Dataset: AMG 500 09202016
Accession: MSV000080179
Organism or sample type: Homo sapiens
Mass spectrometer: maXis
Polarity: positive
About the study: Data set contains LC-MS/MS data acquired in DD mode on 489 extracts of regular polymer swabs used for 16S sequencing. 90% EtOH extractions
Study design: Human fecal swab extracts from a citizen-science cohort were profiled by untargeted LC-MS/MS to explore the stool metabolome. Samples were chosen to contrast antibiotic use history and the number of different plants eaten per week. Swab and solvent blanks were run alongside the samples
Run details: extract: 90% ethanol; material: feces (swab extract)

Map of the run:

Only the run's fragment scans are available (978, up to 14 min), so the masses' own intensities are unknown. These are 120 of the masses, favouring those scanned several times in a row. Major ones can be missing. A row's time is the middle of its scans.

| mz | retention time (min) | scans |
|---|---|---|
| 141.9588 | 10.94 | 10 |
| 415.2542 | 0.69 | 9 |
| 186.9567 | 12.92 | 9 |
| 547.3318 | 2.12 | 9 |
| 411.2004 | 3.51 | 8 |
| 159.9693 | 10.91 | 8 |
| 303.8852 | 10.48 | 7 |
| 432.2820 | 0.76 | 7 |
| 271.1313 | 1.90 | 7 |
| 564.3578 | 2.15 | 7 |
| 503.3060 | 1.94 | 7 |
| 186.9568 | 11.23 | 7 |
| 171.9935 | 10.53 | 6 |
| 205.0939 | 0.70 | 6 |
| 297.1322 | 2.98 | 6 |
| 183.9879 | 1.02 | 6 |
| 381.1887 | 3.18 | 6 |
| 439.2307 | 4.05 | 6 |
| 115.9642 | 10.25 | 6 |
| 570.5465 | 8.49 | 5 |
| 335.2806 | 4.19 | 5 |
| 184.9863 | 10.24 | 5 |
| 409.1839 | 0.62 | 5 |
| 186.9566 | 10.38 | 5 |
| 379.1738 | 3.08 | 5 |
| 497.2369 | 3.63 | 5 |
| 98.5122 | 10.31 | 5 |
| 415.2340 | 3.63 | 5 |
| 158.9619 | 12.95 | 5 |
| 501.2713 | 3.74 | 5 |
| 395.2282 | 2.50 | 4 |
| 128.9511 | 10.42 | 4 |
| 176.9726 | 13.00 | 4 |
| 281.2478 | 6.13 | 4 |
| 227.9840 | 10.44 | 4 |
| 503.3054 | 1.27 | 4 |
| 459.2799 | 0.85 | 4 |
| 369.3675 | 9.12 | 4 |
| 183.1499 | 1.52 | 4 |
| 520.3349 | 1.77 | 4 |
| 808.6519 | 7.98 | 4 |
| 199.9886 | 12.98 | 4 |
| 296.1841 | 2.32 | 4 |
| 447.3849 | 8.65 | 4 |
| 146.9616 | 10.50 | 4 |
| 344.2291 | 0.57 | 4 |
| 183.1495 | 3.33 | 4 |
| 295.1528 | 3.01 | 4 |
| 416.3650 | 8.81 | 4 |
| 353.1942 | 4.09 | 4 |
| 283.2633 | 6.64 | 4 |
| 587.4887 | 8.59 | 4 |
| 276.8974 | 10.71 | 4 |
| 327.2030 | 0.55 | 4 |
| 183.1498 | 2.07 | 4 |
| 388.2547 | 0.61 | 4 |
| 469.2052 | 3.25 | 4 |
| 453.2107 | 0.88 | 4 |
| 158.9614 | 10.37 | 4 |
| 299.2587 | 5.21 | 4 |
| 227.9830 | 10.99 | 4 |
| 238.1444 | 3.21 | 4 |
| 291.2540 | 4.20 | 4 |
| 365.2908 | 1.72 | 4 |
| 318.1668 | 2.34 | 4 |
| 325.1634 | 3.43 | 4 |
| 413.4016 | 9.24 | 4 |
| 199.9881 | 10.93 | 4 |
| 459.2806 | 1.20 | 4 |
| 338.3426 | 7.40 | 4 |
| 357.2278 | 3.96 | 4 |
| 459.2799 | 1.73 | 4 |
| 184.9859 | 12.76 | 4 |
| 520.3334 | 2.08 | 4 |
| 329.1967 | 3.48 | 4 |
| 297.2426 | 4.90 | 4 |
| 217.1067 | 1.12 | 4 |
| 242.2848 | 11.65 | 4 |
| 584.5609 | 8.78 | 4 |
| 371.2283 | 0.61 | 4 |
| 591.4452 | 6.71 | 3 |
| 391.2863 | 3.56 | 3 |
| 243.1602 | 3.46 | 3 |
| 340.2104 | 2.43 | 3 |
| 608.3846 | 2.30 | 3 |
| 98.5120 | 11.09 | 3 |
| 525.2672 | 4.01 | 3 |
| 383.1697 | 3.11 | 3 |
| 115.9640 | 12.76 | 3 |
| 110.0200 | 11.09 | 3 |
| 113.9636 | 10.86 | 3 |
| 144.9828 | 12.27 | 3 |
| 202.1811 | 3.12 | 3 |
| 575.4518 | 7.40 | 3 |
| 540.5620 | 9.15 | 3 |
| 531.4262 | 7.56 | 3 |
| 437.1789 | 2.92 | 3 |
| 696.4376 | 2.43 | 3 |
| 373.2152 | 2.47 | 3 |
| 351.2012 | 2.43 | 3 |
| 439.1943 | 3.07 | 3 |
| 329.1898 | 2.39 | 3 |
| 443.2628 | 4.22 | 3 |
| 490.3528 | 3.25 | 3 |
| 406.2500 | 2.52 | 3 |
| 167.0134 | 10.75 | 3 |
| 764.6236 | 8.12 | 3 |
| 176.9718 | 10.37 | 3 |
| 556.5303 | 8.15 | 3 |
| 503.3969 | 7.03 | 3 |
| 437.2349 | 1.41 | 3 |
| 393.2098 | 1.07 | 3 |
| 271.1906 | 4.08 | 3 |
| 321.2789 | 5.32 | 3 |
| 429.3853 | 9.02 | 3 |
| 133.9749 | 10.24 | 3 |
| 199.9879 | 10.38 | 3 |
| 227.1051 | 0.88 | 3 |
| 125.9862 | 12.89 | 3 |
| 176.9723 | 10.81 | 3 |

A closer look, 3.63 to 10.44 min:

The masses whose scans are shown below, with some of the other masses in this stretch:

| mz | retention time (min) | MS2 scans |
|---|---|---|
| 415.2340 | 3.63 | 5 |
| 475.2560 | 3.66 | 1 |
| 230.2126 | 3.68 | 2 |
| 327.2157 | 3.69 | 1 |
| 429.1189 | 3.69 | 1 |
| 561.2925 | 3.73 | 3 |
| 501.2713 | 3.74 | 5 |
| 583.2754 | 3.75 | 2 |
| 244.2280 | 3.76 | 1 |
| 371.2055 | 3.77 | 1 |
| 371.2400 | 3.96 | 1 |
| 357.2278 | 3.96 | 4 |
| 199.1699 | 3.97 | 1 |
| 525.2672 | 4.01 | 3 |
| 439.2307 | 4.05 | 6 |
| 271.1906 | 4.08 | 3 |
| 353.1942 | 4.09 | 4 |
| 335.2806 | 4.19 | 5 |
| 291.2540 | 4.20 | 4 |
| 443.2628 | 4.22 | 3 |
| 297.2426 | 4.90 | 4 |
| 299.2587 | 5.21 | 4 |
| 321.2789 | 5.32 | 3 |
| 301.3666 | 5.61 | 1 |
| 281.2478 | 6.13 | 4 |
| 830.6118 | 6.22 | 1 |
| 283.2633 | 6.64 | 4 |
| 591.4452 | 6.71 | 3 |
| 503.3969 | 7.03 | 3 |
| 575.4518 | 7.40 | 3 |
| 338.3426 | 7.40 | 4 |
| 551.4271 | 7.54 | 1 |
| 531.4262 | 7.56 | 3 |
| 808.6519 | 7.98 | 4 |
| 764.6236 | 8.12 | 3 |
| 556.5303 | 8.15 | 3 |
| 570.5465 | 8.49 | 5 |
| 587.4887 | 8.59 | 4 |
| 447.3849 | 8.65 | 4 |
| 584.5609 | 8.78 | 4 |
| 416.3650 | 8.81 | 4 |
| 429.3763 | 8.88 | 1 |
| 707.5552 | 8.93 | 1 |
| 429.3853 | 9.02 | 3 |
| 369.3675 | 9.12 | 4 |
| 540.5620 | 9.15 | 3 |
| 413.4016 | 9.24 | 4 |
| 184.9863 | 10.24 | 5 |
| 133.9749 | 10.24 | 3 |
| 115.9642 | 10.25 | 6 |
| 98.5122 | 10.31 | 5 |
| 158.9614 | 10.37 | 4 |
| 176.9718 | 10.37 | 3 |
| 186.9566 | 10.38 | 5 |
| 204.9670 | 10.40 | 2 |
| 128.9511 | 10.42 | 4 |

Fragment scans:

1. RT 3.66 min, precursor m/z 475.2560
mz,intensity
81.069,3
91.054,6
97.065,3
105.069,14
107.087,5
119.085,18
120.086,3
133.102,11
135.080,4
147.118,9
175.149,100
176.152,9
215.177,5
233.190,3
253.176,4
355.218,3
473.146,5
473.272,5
Ion formula probably C23H39O10+. This scan alone may not settle the call.

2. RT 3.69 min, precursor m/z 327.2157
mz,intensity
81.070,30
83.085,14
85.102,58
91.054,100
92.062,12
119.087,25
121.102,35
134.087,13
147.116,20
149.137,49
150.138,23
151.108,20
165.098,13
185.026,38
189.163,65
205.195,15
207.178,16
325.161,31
Ion formula probably C18H31O5+. This scan alone may not settle the call.

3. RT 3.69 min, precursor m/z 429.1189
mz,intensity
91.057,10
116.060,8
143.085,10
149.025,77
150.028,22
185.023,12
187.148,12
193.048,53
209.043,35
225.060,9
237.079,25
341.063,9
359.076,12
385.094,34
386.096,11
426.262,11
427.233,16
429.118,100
Ion formula probably C22H21O9+.

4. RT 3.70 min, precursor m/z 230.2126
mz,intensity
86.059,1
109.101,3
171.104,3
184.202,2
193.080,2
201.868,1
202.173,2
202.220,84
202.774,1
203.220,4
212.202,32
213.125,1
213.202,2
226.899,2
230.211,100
Composition C13H28NO2+; not identified further. This scan alone may not settle the call.

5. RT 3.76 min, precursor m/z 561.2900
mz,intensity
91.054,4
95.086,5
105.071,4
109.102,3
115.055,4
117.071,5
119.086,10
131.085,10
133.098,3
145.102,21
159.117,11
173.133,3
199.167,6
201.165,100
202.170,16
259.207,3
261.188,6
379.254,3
Fragments with one fitting formula: 159.117 C12H15+, 145.102 C11H13+, 131.085 C10H11+, 119.086 C9H11+, 117.071 C9H9+. Formula: undetermined. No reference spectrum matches.

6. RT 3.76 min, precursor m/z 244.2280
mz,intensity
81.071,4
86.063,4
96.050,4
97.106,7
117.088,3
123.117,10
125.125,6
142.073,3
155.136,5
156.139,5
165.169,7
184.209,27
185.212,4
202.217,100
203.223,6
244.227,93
Ion formula probably C14H30NO2+. This scan alone may not settle the call. (p = 0.90).
Assigned peaks:
  244.227 C14H30NO2+ precursor
  202.217 C12H28NO+ (loss of C2H2O)
  156.139 C9H18NO+ (loss of C5H12O)
  123.117 C9H15+

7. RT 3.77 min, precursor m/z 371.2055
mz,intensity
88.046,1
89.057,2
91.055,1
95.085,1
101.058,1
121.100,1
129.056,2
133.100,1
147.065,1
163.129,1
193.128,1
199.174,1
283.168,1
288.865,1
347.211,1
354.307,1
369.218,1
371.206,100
Ion formula probably C17H32NaO7+. Another ion of the same compound would help confirm this.

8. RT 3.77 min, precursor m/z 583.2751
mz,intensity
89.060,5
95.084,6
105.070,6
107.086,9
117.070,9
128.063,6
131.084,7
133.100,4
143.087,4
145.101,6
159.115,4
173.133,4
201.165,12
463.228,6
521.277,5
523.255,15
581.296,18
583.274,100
Ion formula probably C27H44NaO12+. This scan alone may not settle the call. (p = 0.87).
Assigned peaks:
  583.274 C27H44NaO12+ precursor
  523.255 C27H39O10+
  463.228 C23H36NaO8+
  173.133 C13H17+
  145.101 C11H13+
  128.063 C10H8+•
  117.070 C9H9+
  107.086 C8H11+
  105.070 C8H9+
  89.060 C4H9O2+

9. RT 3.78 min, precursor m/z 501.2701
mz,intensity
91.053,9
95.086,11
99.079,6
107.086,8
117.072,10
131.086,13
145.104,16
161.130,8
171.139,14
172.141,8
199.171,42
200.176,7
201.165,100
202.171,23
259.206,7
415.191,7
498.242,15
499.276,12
Ion formula probably C25H41O10+.

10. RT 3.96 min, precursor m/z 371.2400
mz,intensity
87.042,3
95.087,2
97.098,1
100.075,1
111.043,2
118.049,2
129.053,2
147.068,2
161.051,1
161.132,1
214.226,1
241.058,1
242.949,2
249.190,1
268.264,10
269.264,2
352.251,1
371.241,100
Ion formula probably C18H36NaO6+. Another ion of the same compound would help confirm this.

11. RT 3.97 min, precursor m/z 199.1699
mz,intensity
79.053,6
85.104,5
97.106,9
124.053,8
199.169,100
C12H23O2+; most likely C12H22O2 as [M+H]+. No structure assigned.

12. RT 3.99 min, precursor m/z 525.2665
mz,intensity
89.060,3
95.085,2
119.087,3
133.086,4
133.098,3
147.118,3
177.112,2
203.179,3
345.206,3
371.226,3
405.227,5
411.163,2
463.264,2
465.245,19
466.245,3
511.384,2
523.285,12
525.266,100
Ion formula probably C25H42NaO10+. This scan alone may not settle the call. (p = 0.61).
Assigned peaks:
  525.266 C25H42NaO10+ precursor
  465.245 C23H38NaO8+ (loss of C2H4O2)
  463.264 C24H40NaO7+ (loss of CH2O3)
  411.163 C18H28NaO9+
  405.227 C23H33O6+
  371.226 C16H35O9+
  203.179 C15H23+
  177.112 C8H17O4+
  147.118 C11H15+
  133.086 C6H13O3+
  95.085 C7H11+
  89.060 C4H9O2+

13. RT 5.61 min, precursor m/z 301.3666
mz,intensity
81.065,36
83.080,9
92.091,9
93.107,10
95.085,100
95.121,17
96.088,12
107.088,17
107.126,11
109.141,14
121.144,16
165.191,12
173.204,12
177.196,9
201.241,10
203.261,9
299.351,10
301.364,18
Fragments with one fitting formula: 95.085 C7H11+. Formula: undetermined. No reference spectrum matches.

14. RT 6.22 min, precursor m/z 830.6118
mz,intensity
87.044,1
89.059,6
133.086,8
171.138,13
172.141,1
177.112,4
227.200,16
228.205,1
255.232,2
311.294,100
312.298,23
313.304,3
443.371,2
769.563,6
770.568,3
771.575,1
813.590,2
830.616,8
Fragments with one fitting formula: 171.138 C10H19O2+, 133.086 C6H13O3+, 89.059 C4H9O2+. Formula: undetermined. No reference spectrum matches.

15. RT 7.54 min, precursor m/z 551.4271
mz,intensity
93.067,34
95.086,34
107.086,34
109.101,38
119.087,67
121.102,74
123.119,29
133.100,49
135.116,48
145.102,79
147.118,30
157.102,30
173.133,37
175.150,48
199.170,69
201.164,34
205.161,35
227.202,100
Ion formula probably C40H55O+.

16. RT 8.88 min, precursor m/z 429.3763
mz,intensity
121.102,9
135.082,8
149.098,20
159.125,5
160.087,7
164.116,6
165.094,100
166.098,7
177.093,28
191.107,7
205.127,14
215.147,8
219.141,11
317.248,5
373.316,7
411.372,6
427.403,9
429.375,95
Composition C29H49O2+; not identified further. This scan alone may not settle the call. Much of the strong signal is not assigned to this ion.

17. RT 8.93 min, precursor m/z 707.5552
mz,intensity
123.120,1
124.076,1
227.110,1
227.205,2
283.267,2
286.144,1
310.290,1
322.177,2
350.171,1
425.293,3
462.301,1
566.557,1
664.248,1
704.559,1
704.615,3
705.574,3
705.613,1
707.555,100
Fragments with one fitting formula: 124.076 C7H10NO+. Formula: undetermined. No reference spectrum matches.

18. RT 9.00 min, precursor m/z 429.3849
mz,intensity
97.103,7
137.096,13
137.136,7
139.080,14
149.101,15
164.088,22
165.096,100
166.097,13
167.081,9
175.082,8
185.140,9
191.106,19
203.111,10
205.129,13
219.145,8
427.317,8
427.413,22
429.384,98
Fragments with one fitting formula: 137.096 C9H13O+. Formula: undetermined. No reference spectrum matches.

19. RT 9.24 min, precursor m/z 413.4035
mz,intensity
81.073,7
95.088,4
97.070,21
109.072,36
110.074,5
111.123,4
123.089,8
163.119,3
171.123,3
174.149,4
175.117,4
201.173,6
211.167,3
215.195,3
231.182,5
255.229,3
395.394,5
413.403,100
Fragments with one fitting formula: 174.149 C9H20NO2+, 171.123 C7H15N4O+. Formula: undetermined. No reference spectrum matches.

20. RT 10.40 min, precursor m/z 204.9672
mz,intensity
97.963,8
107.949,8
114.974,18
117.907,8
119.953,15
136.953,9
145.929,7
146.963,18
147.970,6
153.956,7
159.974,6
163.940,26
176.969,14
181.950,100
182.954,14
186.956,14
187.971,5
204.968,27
Likely inorganic or metal-containing ion. (p = 0.80)

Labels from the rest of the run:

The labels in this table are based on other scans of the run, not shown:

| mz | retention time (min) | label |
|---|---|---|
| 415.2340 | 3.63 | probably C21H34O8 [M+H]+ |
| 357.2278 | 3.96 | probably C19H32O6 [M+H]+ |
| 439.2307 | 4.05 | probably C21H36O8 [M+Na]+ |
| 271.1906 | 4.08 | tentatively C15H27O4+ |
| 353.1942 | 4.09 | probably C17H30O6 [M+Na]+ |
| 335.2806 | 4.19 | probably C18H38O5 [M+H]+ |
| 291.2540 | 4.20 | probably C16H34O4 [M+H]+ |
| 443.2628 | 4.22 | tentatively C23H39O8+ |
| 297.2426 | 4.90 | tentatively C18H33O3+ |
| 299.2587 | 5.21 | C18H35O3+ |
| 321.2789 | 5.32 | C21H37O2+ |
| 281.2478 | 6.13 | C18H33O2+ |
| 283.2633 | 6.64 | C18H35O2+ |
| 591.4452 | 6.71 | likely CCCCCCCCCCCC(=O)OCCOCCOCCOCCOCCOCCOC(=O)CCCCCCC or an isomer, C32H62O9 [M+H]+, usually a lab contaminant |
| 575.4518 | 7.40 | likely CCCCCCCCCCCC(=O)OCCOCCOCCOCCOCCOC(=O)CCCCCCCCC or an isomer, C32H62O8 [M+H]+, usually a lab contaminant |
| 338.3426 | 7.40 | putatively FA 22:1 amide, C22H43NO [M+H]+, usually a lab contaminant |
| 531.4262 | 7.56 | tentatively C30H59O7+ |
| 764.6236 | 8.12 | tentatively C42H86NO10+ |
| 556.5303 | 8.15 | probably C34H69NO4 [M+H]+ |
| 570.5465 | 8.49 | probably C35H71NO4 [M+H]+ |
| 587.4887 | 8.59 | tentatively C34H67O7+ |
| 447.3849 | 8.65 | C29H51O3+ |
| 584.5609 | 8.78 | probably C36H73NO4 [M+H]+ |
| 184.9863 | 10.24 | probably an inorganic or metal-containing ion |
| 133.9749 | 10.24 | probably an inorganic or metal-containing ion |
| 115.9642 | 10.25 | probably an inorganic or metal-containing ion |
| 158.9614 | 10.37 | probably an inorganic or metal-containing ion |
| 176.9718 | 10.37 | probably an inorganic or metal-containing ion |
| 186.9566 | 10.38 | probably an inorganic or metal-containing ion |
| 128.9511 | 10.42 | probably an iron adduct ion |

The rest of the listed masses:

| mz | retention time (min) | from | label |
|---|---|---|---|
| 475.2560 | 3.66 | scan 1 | tentatively C23H39O10+ |
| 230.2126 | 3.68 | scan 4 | probably C13H28NO2+ |
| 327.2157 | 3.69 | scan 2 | tentatively C18H31O5+ |
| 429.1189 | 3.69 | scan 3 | tentatively C22H21O9+ |
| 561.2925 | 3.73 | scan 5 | unknown |
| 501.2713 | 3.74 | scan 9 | tentatively C25H41O10+ |
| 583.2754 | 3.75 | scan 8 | tentatively C27H44NaO12+ |
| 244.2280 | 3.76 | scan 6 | tentatively C14H30NO2+ |
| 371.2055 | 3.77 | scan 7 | tentatively C17H32NaO7+ |
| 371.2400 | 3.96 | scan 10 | tentatively C18H36NaO6+ |
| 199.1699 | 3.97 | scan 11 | probably C12H22O2 [M+H]+ |
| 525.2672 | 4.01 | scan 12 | tentatively C25H42NaO10+ |
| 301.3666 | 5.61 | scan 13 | unknown |
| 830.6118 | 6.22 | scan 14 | unknown |
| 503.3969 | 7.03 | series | likely an ethoxylated polymer, in a series 44.026 Da apart in neutral mass |
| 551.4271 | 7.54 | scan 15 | tentatively C40H55O+ |
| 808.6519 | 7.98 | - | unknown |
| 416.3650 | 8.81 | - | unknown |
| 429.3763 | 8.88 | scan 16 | probably C29H49O2+ (the spectrum may be mixed) |
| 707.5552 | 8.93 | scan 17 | unknown |
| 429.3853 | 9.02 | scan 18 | unknown |
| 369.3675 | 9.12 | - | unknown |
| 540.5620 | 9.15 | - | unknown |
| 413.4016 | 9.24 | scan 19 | unknown |
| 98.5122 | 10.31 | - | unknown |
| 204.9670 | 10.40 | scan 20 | probably an inorganic or metal-containing ion |